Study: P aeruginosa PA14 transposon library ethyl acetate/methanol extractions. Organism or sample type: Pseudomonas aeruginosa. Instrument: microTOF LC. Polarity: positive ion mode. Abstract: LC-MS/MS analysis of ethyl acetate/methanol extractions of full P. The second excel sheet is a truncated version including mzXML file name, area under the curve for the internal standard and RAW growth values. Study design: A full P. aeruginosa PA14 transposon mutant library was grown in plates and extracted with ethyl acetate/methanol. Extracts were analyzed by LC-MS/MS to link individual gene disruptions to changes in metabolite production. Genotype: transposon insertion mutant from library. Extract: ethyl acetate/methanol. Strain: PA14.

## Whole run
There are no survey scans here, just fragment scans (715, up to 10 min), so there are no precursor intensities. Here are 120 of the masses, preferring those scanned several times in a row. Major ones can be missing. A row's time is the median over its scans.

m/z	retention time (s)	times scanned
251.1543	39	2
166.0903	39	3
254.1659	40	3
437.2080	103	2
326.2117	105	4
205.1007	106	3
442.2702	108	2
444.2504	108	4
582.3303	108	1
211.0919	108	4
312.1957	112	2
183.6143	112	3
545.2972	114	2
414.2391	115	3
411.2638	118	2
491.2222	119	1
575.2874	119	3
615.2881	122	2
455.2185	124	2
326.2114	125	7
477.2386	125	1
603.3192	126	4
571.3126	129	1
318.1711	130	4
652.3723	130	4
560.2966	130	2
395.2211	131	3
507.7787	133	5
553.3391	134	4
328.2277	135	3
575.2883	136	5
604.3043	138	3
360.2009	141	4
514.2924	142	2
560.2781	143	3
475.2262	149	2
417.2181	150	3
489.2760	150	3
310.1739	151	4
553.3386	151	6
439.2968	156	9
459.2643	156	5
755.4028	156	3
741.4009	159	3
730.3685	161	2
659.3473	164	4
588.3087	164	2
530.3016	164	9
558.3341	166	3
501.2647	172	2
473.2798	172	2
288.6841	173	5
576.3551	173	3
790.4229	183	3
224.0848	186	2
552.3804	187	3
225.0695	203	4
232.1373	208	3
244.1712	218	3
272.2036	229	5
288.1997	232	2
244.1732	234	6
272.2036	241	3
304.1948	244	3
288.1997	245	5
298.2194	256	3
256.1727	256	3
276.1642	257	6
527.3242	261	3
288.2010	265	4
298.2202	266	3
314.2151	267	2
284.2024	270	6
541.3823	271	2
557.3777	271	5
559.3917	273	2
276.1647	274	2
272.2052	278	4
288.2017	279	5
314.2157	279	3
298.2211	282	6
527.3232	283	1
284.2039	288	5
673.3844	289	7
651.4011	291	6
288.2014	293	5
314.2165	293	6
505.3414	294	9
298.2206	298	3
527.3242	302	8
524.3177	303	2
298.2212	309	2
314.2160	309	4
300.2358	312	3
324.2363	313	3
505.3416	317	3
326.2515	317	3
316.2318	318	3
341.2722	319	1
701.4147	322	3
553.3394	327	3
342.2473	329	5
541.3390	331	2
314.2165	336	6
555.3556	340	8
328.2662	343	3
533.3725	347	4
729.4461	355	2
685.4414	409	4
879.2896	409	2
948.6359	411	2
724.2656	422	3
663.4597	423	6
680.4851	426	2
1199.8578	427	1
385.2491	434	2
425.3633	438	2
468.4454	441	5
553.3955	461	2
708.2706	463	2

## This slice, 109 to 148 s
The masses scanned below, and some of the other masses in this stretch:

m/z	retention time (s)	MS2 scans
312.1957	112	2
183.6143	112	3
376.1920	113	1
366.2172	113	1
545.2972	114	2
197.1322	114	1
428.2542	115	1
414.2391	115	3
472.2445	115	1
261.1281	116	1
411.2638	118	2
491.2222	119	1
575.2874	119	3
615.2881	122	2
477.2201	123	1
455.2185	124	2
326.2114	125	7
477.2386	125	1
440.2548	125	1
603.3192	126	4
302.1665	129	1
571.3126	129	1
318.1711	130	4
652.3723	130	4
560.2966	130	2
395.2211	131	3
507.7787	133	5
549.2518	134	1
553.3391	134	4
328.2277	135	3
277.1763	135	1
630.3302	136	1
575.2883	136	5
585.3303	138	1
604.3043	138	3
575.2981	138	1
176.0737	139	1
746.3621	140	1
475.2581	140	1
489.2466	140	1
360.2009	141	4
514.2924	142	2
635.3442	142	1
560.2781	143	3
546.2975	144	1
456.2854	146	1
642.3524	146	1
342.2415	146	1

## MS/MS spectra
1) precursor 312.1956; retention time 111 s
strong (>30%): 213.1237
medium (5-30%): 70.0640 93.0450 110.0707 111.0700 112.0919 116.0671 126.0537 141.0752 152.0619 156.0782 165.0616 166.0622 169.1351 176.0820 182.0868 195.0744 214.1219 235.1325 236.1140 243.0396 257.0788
[M+H]+ of C15H25N3O4; a weak lead is Val-pro-pro, CC(C)C(N)C(=O)N1CCCC1C(=O)N1CCCC1C(=O)O or something close to it. This scan alone may not settle the call. Confidence 0.59.
Assigned peaks: 70.0640: C4H8N+; 93.0450: C5H5N2+; 110.0707: C5H8N3+; 126.0537: C6H8NO2+ (C9H18N2O2 lost); 166.0622: C7H8N3O2+ (C8H18O2 lost); 169.1351: C9H17N2O+ (C6H9NO3 lost); 195.0744: C9H11N2O3+ (C6H15NO lost); 213.1237: C10H17N2O3+ (C5H9NO lost); 214.1219: C14H16NO+; 235.1325: C14H19O3+ (CH7N3O lost)
Structure candidates for C15H25N3O4 [M+H]+, most likely first: Val-pro-pro, CC(C)C(N)C(=O)N1CCCC1C(=O)N1CCCC1C(=O)O, p=0.37; CCCC(N)C(=O)N1CCCC1C(=O)N1CCCC1C(=O)O (in silico), p=0.03; none of these, p=0.60

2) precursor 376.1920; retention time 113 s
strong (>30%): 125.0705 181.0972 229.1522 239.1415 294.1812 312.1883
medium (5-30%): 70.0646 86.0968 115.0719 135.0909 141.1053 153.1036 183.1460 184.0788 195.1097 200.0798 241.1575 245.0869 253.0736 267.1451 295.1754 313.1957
Ion formula probably C16H30N3O5S+. The call may need more than this one scan. Confidence 0.57.
Assigned peaks: 70.0646: C4H8N+; 86.0968: C5H12N+; 125.0705: C6H9N2O+; 135.0909: C8H11N2+; 153.1036: C8H13N2O+; 181.0972: C9H13N2O2+ (C7H17NO3S lost); 184.0788: C9H14NOS+ (C7H16N2O4 lost); 229.1522: C11H21N2O3+ (C5H9NO2S lost); 312.1883: C15H26N3O4+ (CH4OS lost)

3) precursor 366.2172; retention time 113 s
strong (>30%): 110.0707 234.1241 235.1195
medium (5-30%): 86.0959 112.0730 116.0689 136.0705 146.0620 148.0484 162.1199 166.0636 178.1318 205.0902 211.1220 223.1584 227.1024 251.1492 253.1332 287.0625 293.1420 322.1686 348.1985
[M+H]+ of C17H27N5O4; a weak lead is CC(C)CC(N)C(=O)NC(Cc1cnc[nH]1)C(=O)N1CCCC1C(=O)O or something close to it. This scan alone may not settle the call. Confidence 0.51.
Assigned peaks: 86.0959: C5H12N+; 110.0707: C5H8N3+; 136.0705: C3H10N3O3+; 166.0636: C12H8N+; 211.1220: C14H15N2+; 227.1024: C10H15N2O4+ (C7H13N3 lost); 234.1241: C12H16N3O2+ (C5H12N2O2 lost); 235.1195: C11H15N4O2+ (C6H13NO2 lost); 251.1492: C12H19N4O2+ (C5H9NO2 lost); 253.1332: C16H17N2O+
Structure candidates for C17H27N5O4 [M+H]+, most likely first: CC(C)CC(N)C(=O)NC(Cc1cnc[nH]1)C(=O)N1CCCC1C(=O)O, p=0.38; CCC(C)C(N)C(=O)NC(Cc1cnc[nH]1)C(=O)N1CCCC1C(=O)O, p=0.09; none of these, p=0.53

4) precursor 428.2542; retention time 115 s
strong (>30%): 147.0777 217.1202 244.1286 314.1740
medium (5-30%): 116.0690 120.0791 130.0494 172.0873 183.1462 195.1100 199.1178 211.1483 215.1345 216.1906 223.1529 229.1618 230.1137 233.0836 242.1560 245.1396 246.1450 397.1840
Likely formula C19H33N5O6 ([M+H]+, ion C19H34N5O6+). Confidence 0.87. Class: Polypeptides. This scan alone may not settle the call.
Assigned peaks: 120.0791: C8H10N+; 130.0494: C5H8NO3+; 147.0777: C5H11N2O3+; 172.0873: C10H10N3+; 199.1178: C8H15N4O2+; 211.1483: C16H19+; 230.1137: C9H16N3O4+ (C10H18N2O2 lost); 233.0836: C14H9N4+; 242.1560: C16H20NO+; 244.1286: C10H18N3O4+ (C9H16N2O2 lost); 245.1396: C12H21O5+ (C7H13N5O lost); 246.1450: C10H20N3O4+ (C9H14N2O2 lost)
Structure candidates for C19H33N5O6 [M+H]+, most likely first: CCC(C)C(NC(=O)C(C)N)C(=O)N1CCCC1C(=O)NC(CCC(N)=O)C(=O)O (in silico), p=0.11; CC(C)CC(NC(=O)C(C)N)C(=O)N1CCCC1C(=O)NC(CCC(N)=O)C(=O)O (in silico), p=0.07; none of these, p=0.82

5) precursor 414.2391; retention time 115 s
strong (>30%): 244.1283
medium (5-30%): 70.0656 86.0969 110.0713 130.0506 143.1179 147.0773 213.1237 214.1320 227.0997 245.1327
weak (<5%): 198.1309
Ion formula probably C18H32N5O6+. This scan alone may not settle the call. Confidence 0.71.
Assigned peaks: 70.0656: C4H8N+; 86.0969: C5H12N+; 110.0713: C5H8N3+; 130.0506: C5H8NO3+; 143.1179: C7H15N2O+; 147.0773: C5H11N2O3+; 213.1237: C10H17N2O3+; 227.0997: C5H15N4O6+ (C13H17N lost); 244.1283: C10H18N3O4+ (C8H14N2O2 lost)

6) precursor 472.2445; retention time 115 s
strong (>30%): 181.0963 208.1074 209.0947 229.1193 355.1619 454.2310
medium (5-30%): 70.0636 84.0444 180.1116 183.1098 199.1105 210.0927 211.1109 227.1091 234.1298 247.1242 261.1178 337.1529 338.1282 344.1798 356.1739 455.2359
Ion formula probably C20H34N5O8+. Confidence 0.72.
Assigned peaks: 70.0636: C4H8N+; 84.0444: C4H6NO+; 180.1116: C9H14N3O+; 181.0963: C9H13N2O2+; 183.1098: C4H15N4O4+; 199.1105: C14H15O+; 208.1074: C10H14N3O2+; 210.0927: C14H12NO+; 211.1109: C15H15O+; 227.1091: C15H15O2+; 229.1193: C10H17N2O4+; 234.1298: C17H16N+; 247.1242: C17H15N2+; 261.1178: C9H17N4O5+; 337.1529: C15H21N4O5+ (C5H13NO3 lost); 338.1282: C10H20N5O8+ (C10H14 lost); 355.1619: C15H23N4O6+ (C5H11NO2 lost); 454.2310: C20H32N5O7+ (H2O lost)
Structure candidates for C20H33N5O8 [M+H]+, most likely first: CC(C)C(NC(=O)C(CCC(=O)O)NC(=O)C1CCCN1C(=O)C(N)CCC(N)=O)C(=O)O (in silico), p=0.13; CC(C)C(NC(=O)C(CCC(=O)O)NC(=O)C(CCC(N)=O)NC(=O)C1CCCN1)C(=O)O (in silico), p=0.03; none of these, p=0.84

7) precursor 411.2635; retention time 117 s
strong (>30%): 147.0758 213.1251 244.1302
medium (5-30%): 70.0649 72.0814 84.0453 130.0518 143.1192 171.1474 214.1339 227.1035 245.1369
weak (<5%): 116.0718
[M+H]+ of C20H34N4O5; a weak lead is CC(C)C(N)C(=O)NC(C(=O)N1CCCC1C(=O)N1CCCC1C(=O)O)C(C)C or something close to it. This scan alone may not settle the call. Confidence 0.55.
Assigned peaks: 70.0649: C4H8N+; 72.0814: C4H10N+; 84.0453: C4H6NO+; 116.0718: C5H10NO2+; 143.1192: C7H15N2O+; 147.0758: C5H11N2O3+; 171.1474: C9H19N2O+; 214.1339: C13H16N3+; 227.1035: C10H15N2O4+ (C10H20N2O lost); 244.1302: C10H18N3O4+ (C10H17NO lost); 245.1369: C12H21O5+ (C8H14N4 lost)

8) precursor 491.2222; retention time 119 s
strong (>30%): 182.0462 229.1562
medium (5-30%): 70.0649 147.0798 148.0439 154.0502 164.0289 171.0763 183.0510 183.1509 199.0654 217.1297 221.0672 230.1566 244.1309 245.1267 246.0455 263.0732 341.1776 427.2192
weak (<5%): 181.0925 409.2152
Likely formula C20H34N4O8S ([M+H]+, ion C20H35N4O8S+). Confidence 0.89. Class: Polypeptides. This scan alone may not settle the call.
Assigned peaks: 70.0649: C4H8N+; 147.0798: C10H11O+; 148.0439: C5H10NO2S+; 154.0502: C7H8NO3+; 171.0763: C7H11N2O3+; 181.0925: C4H13N4O4+; 183.1509: C10H19N2O+; 217.1297: C8H17N4O3+; 409.2152: C16H33N4O6S+ (C4H2O2 lost)

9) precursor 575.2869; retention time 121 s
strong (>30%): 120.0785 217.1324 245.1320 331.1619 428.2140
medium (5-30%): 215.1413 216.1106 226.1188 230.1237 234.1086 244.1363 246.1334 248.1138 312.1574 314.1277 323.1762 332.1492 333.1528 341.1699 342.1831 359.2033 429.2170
[M+H]+ of C27H38N6O8; a weak lead is NC(=O)CCC(NC(=O)C1CCCN1C(=O)C1CCCN1C(=O)C(N)Cc1ccccc1)C(=O)NC(CO)C(=O)O or something close to it. Confidence 0.64. Class: Polypeptides. This scan alone may not settle the call.
Assigned peaks: 217.1324: C13H17N2O+; 226.1188: C10H16N3O3+; 230.1237: C8H16N5O3+; 234.1086: C8H16N3O5+; 245.1320: C19H17+; 332.1492: C18H22NO5+

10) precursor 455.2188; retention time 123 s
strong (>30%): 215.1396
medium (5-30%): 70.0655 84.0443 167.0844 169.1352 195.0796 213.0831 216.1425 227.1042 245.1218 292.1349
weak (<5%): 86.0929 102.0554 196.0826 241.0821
Likely formula C20H30N4O8 ([M+H]+, ion C20H31N4O8+). This scan alone may not settle the call. Confidence 0.79.
Assigned peaks: 70.0655: C4H8N+; 84.0443: C4H6NO+; 102.0554: C4H8NO2+; 167.0844: C13H11+; 169.1352: C9H17N2O+; 195.0796: C14H11O+; 213.0831: C4H13N4O6+; 215.1396: C10H19N2O3+; 241.0821: C10H13N2O5+; 245.1218: C9H17N4O4+; 292.1349: C19H18NO2+
Structure candidates for C20H30N4O8 [M+H]+, most likely first: CC(C)C(NC(=O)C1CCCN1C(=O)C(CCC(=O)O)NC(=O)C1CCC(=O)N1)C(=O)O (in silico), p=0.13; none of these, p=0.87

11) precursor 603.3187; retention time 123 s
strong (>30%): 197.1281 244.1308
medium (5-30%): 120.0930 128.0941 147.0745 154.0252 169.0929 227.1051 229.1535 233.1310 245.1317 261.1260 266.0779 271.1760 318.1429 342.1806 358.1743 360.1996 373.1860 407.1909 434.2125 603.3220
Ion formula probably C29H43N6O8+. This scan alone may not settle the call. Confidence 0.71.
Assigned peaks: 154.0252: C5H4N3O3+; 197.1281: C10H17N2O2+; 229.1535: C11H21N2O3+; 271.1760: C12H23N4O3+
Structure candidates for C29H42N6O8 [M+H]+, most likely first: CC(C)C(N)C(=O)N1CCCC1C(=O)NC(Cc1ccc(O)cc1)C(=O)N1CCCC1C(=O)NC(CCC(N)=O)C(=O)O, p=0.24; CC(C)C(NC(=O)C1CCCN1)C(=O)NC(Cc1ccc(O)cc1)C(=O)NC(CCC(N)=O)C(=O)N1CCCC1C(=O)O (in silico), p=0.03; none of these, p=0.73

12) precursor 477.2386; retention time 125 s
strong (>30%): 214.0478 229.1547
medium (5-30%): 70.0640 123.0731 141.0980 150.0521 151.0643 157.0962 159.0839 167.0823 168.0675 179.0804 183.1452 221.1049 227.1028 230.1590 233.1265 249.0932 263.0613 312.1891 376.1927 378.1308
Likely formula C20H36N4O7S ([M+H]+, ion C20H37N4O7S+). This scan alone may not settle the call. Confidence 0.80.
Assigned peaks: 70.0640: C4H8N+; 157.0962: C7H13N2O2+; 159.0839: C8H15OS+; 167.0823: C8H11N2O2+; 179.0804: C9H11N2O2+; 227.1028: C10H15N2O4+; 229.1547: C11H21N2O3+; 378.1308: C14H24N3O7S+ (C6H13N lost)
Structure candidates for C20H36N4O7S [M+H]+, most likely first: CCC(C)C(NC(=O)C1CCCN1C(=O)C(CCS(C)=O)NC(=O)C(N)C(C)O)C(=O)O (in silico), p=0.07; CC(C)CC(NC(=O)C1CCCN1C(=O)C(CCS(C)=O)NC(=O)C(N)C(C)O)C(=O)O (in silico), p=0.03; none of these, p=0.90

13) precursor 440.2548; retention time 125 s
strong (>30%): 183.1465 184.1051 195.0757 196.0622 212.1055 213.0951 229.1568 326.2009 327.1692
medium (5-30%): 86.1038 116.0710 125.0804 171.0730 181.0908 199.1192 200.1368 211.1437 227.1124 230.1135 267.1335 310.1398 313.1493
Likely formula C20H33N5O6 ([M+H]+, ion C20H34N5O6+). This scan alone may not settle the call. Confidence 0.84.
Assigned peaks: 116.0710: C5H10NO2+; 125.0804: C5H9N4+; 195.0757: C9H11N2O3+; 199.1192: C8H15N4O2+; 211.1437: C11H19N2O2+; 227.1124: C9H15N4O3+; 230.1135: C9H16N3O4+; 267.1335: C13H19N2O4+ (C7H15N3O2 lost); 310.1398: C14H20N3O5+ (C6H14N2O lost); 313.1493: C13H21N4O5+ (C7H13NO lost)
Structure candidates for C20H33N5O6 [M+H]+, most likely first: CCC(C)C(N)C(=O)N1CCCC1C(=O)NC(CC(N)=O)C(=O)N1CCCC1C(=O)O (in silico), p=0.05; CC(C)CC(N)C(=O)N1CCCC1C(=O)NC(CC(N)=O)C(=O)N1CCCC1C(=O)O (in silico), p=0.05; none of these, p=0.90

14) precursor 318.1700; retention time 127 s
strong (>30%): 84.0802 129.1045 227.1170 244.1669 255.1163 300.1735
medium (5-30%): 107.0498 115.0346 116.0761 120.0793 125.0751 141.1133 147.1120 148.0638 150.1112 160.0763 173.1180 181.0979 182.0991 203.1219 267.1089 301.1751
Ion formula probably C18H24NO4+. This scan alone may not settle the call. Some main peaks are unassigned, so the spectrum may be mixed.

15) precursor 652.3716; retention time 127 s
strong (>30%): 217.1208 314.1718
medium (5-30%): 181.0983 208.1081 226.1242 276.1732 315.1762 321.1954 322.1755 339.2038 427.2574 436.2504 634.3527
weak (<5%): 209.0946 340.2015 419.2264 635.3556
Likely formula C30H49N7O9 ([M+H]+, ion C30H50N7O9+). Confidence 0.90. Class: Polypeptides.
Assigned peaks: 181.0983: C9H13N2O2+; 208.1081: C10H14N3O2+; 634.3527: C30H48N7O8+ (H2O lost)
Structure candidates for C30H49N7O9 [M+H]+, most likely first: CC(C)CC(NC(=O)C1CCCN1C(=O)C(N)CCC(N)=O)C(=O)N1CCCC1C(=O)N1CCCC1C(=O)NC(C(=O)O)C(C)O (in silico), p=0.13; none of these, p=0.87

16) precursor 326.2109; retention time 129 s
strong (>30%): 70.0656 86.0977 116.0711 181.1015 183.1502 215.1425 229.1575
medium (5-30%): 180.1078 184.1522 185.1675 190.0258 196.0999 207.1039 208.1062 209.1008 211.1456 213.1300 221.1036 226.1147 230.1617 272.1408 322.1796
Ion formula probably C16H28N3O4+. This scan alone may not settle the call. Confidence 0.79.
Assigned peaks: 70.0656: C4H8N+; 86.0977: C5H12N+; 116.0711: C5H10NO2+; 181.1015: C14H13+; 183.1502: C10H19N2O+ (C6H9NO3 lost); 208.1062: C10H14N3O2+ (C6H14O2 lost); 211.1456: C11H19N2O2+ (C5H9NO2 lost); 215.1425: C15H19O+
Structure candidates for C16H27N3O4 [M+H]+, most likely first: Ile-Pro-Pro, CCC(C)C(N)C(=O)N1CCCC1C(=O)N1CCCC1C(=O)O, p=0.25; Leu-Pro-Pro, CC(C)CC(N)C(=O)N1CCCC1C(=O)N1CCCC1C(=O)O, p=0.24; none of these, p=0.51

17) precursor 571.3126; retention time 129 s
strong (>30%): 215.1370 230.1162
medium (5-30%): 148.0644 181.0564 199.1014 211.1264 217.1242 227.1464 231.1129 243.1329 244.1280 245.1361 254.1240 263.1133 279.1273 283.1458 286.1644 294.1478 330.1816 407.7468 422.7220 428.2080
[M+H]+ of C25H42N6O9; a weak lead is CCC(C)C(NC(=O)C(N)CCC(=O)O)C(=O)NC(C(=O)N1CCCC1C(=O)NC(CC(N)=O)C(=O)O)C(C)C or something close to it. This scan alone may not settle the call. Confidence 0.51.
Assigned peaks: 199.1014: C4H15N4O5+; 217.1242: C14H17O2+; 230.1162: C14H16NO2+; 231.1129: C13H15N2O2+; 279.1273: C9H19N4O6+
Structure candidates for C25H42N6O9 [M+H]+, most likely first: CCC(C)C(NC(=O)C(N)CCC(=O)O)C(=O)NC(C(=O)N1CCCC1C(=O)NC(CC(N)=O)C(=O)O)C(C)C, p=0.15; none of these, p=0.85

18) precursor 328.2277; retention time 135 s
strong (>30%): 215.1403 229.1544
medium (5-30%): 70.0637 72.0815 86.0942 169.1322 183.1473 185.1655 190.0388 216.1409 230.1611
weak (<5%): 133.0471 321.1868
Ion formula probably C16H30N3O4+. This scan alone may not settle the call. Confidence 0.81.
Assigned peaks: 70.0637: C4H8N+; 72.0815: C4H10N+; 169.1322: C9H17N2O+ (C7H13NO3 lost); 183.1473: C10H19N2O+ (C6H11NO3 lost); 185.1655: C10H21N2O+ (C6H9NO3 lost); 215.1403: C10H19N2O3+ (C6H11NO lost); 229.1544: C11H21N2O3+ (C5H9NO lost)
Structure candidates for C16H29N3O4 [M+H]+, most likely first: Ile-Pro-Val, CCC(C)C(N)C(=O)N1CCCC1C(=O)NC(C(=O)O)C(C)C, p=0.22; CCC(C)C(NC(=O)C1CCCN1C(=O)C(N)C(C)C)C(=O)O, p=0.07; Diprotin B, CC(C)CC(NC(=O)C1CCCN1C(=O)C(N)C(C)C)C(=O)O, p=0.04; Leu-Pro-Val, CC(C)CC(N)C(=O)N1CCCC1C(=O)NC(C(=O)O)C(C)C, p=0.04; none of these, p=0.63

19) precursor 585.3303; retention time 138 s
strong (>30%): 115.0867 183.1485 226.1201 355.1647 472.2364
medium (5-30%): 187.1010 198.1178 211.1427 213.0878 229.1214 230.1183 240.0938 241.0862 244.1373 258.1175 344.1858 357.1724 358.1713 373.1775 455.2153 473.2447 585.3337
Likely formula C26H44N6O9 ([M+H]+, ion C26H45N6O9+). This scan alone may not settle the call. Confidence 0.82.
Assigned peaks: 115.0867: C5H11N2O+; 183.1485: C10H19N2O+; 230.1183: C14H16NO2+; 240.0938: C5H14N5O6+; 344.1858: C20H26NO4+; 355.1647: C15H23N4O6+; 357.1724: C10H25N6O8+; 358.1713: C14H24N5O6+; 472.2364: C20H34N5O8+ (C6H11NO lost)
Structure candidates for C26H44N6O9 [M+H]+, most likely first: CCC(C)C(N)C(=O)N1CCCC1C(=O)NC(CCC(N)=O)C(=O)NC(CCC(=O)O)C(=O)NC(C(=O)O)C(C)C (in silico), p=0.06; CC(C)CC(N)C(=O)N1CCCC1C(=O)NC(CCC(N)=O)C(=O)NC(CCC(=O)O)C(=O)NC(C(=O)O)C(C)C (in silico), p=0.04; none of these, p=0.90

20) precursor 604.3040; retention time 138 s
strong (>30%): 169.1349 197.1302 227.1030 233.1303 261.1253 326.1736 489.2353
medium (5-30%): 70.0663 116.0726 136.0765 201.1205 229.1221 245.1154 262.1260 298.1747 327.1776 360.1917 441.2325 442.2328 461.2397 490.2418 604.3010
Likely beta-casochemotide-1, CC(C)C(NC(=O)C1CCCN1C(=O)C(N)Cc1ccc(O)cc1)C(=O)NC(CCC(=O)O)C(=O)N1CCCC1C(=O)O or a close isomer (C29H41N5O9, [M+H]+). Confidence 0.74. Class: Polypeptides.
Assigned peaks: 70.0663: C4H8N+; 136.0765: C8H10NO+; 169.1349: C9H17N2O+; 227.1030: C10H15N2O4+; 229.1221: C15H17O2+; 489.2353: C24H33N4O7+ (C5H9NO2 lost); 604.3010: C29H42N5O9+ (precursor)

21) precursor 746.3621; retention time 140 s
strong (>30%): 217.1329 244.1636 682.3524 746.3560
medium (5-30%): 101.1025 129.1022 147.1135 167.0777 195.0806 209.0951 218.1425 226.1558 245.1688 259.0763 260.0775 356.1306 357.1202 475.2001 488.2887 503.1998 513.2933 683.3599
Likely formula C35H51N7O9S ([M+H]+, ion C35H52N7O9S+). This scan alone may not settle the call. Confidence 0.75.
Assigned peaks: 129.1022: C6H13N2O+; 147.1135: C6H15N2O2+; 217.1329: C13H17N2O+; 226.1558: C11H20N3O2+; 244.1636: C11H22N3O3+; 746.3560: C35H52N7O9S+ (precursor)
Structure candidates for C35H51N7O9S [M+H]+, most likely first: CS(=O)CCC(NC(=O)C1CCC(=O)N1)C(=O)N1CCCC1C(=O)NC(Cc1ccccc1)C(=O)N1CCCC1C(=O)NC(CCCCN)C(=O)O (in silico), p=0.16; none of these, p=0.84

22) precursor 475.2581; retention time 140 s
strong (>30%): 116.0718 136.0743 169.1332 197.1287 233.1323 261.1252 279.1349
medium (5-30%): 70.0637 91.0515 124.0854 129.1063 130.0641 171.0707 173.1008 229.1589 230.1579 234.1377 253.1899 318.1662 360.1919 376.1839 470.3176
Likely formula C24H34N4O6 ([M+H]+, ion C24H35N4O6+). Confidence 0.88. Class: Polypeptides. This scan alone may not settle the call.
Assigned peaks: 70.0637: C4H8N+; 91.0515: C2H7N2O2+; 116.0718: C5H10NO2+; 124.0854: C6H10N3+; 130.0641: C9H8N+; 169.1332: C9H17N2O+; 197.1287: C10H17N2O2+; 229.1589: C16H21O+; 233.1323: C18H17+; 360.1919: C19H26N3O4+ (C5H9NO2 lost); 376.1839: C19H26N3O5+ (C5H9NO lost)
Structure candidates for C24H34N4O6 [M+H]+, most likely first: CC(C)C(N)C(=O)N1CCCC1C(=O)NC(Cc1ccc(O)cc1)C(=O)N1CCCC1C(=O)O (in silico), p=0.15; none of these, p=0.85

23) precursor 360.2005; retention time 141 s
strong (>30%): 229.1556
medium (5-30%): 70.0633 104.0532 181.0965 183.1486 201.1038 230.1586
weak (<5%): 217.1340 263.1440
Likely formula C16H29N3O4S ([M+H]+, ion C16H30N3O4S+). Confidence 0.90.
Assigned peaks: 70.0633: C4H8N+; 104.0532: C4H10NS+; 181.0965: C9H13N2O2+ (C7H17NO2S lost); 183.1486: C10H19N2O+ (C6H11NO3S lost); 201.1038: C9H17N2OS+ (C7H13NO3 lost); 217.1340: C13H17N2O+; 229.1556: C11H21N2O3+ (C5H9NOS lost); 263.1440: C11H23N2O3S+ (C5H7NO lost)
Structure candidates for C16H29N3O4S [M+H]+, most likely first: Met-Pro-Ile, CCC(C)C(NC(=O)C1CCCN1C(=O)C(N)CCSC)C(=O)O, p=0.26; Met-Pro-Leu, CSCCC(N)C(=O)N1CCCC1C(=O)NC(CC(C)C)C(=O)O, p=0.21; none of these, p=0.53

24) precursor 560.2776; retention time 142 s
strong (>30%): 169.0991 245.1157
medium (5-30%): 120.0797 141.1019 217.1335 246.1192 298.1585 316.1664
Likely CC(N)C(=O)N1CCCC1C(=O)NC(Cc1ccccc1)C(=O)N1CCCC1C(=O)NC(CCC(=O)O)C(=O)O or a close isomer (C27H37N5O8, [M+H]+). Confidence 0.77. Class: Polypeptides.
Assigned peaks: 120.0797: C8H10N+; 141.1019: C7H13N2O+; 169.0991: C8H13N2O2+; 217.1335: C13H17N2O+

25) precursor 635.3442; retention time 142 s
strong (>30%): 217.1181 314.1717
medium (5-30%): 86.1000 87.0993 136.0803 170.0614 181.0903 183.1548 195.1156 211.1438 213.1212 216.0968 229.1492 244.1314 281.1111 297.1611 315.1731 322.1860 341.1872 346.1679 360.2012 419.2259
Ion formula probably C30H47N6O9+. This scan alone may not settle the call. Confidence 0.73.
Assigned peaks: 170.0614: C11H8NO+; 195.1156: C15H15+; 211.1438: C11H19N2O2+; 216.0968: C8H14N3O4+

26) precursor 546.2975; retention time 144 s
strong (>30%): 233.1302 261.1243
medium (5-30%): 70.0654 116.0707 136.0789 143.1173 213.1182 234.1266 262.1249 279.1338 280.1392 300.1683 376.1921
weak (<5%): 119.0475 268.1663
[M+H]+ of C27H39N5O7; a weak lead is CC(N)C(=O)NC(C(=O)N1CCCC1C(=O)NC(Cc1ccc(O)cc1)C(=O)N1CCCC1C(=O)O)C(C)C or something close to it. Confidence 0.60.
Assigned peaks: 70.0654: C4H8N+; 116.0707: C5H10NO2+; 143.1173: C7H15N2O+; 213.1182: C5H17N4O5+; 234.1266: C17H16N+; 268.1663: C13H22N3O3+; 279.1338: C14H19N2O4+; 376.1921: C24H26NO3+

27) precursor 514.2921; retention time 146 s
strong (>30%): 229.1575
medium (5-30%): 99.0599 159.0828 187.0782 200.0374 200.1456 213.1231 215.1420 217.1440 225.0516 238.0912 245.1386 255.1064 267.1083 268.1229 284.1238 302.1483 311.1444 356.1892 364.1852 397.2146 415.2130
Likely formula C23H39N5O8 ([M+H]+, ion C23H40N5O8+). This scan alone may not settle the call. Confidence 0.88.
Assigned peaks: 200.1456: C14H18N+; 213.1231: C10H17N2O3+; 215.1420: C15H19O+; 225.0516: C9H9N2O5+; 229.1575: C16H21O+; 268.1229: C7H18N5O6+; 284.1238: C12H18N3O5+; 302.1483: C11H20N5O5+; 311.1444: C11H23N2O8+

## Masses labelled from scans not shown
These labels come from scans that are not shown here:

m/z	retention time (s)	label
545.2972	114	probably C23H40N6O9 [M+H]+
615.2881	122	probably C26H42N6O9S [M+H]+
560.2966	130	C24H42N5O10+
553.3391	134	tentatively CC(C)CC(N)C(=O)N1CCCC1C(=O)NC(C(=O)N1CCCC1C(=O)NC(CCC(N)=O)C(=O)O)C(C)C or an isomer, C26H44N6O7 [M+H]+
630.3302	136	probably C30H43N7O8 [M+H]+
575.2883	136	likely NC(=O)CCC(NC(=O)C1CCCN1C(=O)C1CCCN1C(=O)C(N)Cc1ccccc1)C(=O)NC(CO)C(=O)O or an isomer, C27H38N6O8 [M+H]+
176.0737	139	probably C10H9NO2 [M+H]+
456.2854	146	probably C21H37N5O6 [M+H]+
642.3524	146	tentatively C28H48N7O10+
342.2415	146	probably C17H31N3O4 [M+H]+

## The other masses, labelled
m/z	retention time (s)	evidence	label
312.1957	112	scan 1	tentatively Val-pro-pro or an isomer, C15H25N3O4 [M+H]+
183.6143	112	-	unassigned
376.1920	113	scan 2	tentatively C16H30N3O5S+
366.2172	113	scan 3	tentatively CC(C)CC(N)C(=O)NC(Cc1cnc[nH]1)C(=O)N1CCCC1C(=O)O or an isomer, C17H27N5O4 [M+H]+
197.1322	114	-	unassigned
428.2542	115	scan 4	probably C19H33N5O6 [M+H]+
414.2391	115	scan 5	tentatively C18H32N5O6+
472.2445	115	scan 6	tentatively C20H34N5O8+
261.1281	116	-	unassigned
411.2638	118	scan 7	tentatively CC(C)C(N)C(=O)NC(C(=O)N1CCCC1C(=O)N1CCCC1C(=O)O)C(C)C or an isomer, C20H34N4O5 [M+H]+
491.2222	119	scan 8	probably C20H34N4O8S [M+H]+
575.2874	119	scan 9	tentatively NC(=O)CCC(NC(=O)C1CCCN1C(=O)C1CCCN1C(=O)C(N)Cc1ccccc1)C(=O)NC(CO)C(=O)O or an isomer, C27H38N6O8 [M+H]+
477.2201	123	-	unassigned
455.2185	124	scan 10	probably C20H30N4O8 [M+H]+
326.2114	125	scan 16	tentatively C16H28N3O4+
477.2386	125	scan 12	probably C20H36N4O7S [M+H]+
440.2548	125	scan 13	probably C20H33N5O6 [M+H]+
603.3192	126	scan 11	tentatively C29H43N6O8+
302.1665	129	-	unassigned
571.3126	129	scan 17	tentatively CCC(C)C(NC(=O)C(N)CCC(=O)O)C(=O)NC(C(=O)N1CCCC1C(=O)NC(CC(N)=O)C(=O)O)C(C)C or an isomer, C25H42N6O9 [M+H]+
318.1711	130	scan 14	tentatively C18H24NO4+ (the spectrum may be mixed)
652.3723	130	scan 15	probably C30H49N7O9 [M+H]+
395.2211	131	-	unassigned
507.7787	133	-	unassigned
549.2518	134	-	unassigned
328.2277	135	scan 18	tentatively C16H30N3O4+
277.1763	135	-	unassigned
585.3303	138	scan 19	probably C26H44N6O9 [M+H]+
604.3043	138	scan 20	likely beta-casochemotide-1 or an isomer, C29H41N5O9 [M+H]+
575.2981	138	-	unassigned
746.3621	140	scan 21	probably C35H51N7O9S [M+H]+
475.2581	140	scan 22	probably C24H34N4O6 [M+H]+
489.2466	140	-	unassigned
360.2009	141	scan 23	probably C16H29N3O4S [M+H]+
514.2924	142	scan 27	probably C23H39N5O8 [M+H]+
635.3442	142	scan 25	tentatively C30H47N6O9+
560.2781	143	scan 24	likely CC(N)C(=O)N1CCCC1C(=O)NC(Cc1ccccc1)C(=O)N1CCCC1C(=O)NC(CCC(=O)O)C(=O)O or an isomer, C27H37N5O8 [M+H]+
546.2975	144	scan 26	tentatively CC(N)C(=O)NC(C(=O)N1CCCC1C(=O)NC(Cc1ccc(O)cc1)C(=O)N1CCCC1C(=O)O)C(C)C or an isomer, C27H39N5O7 [M+H]+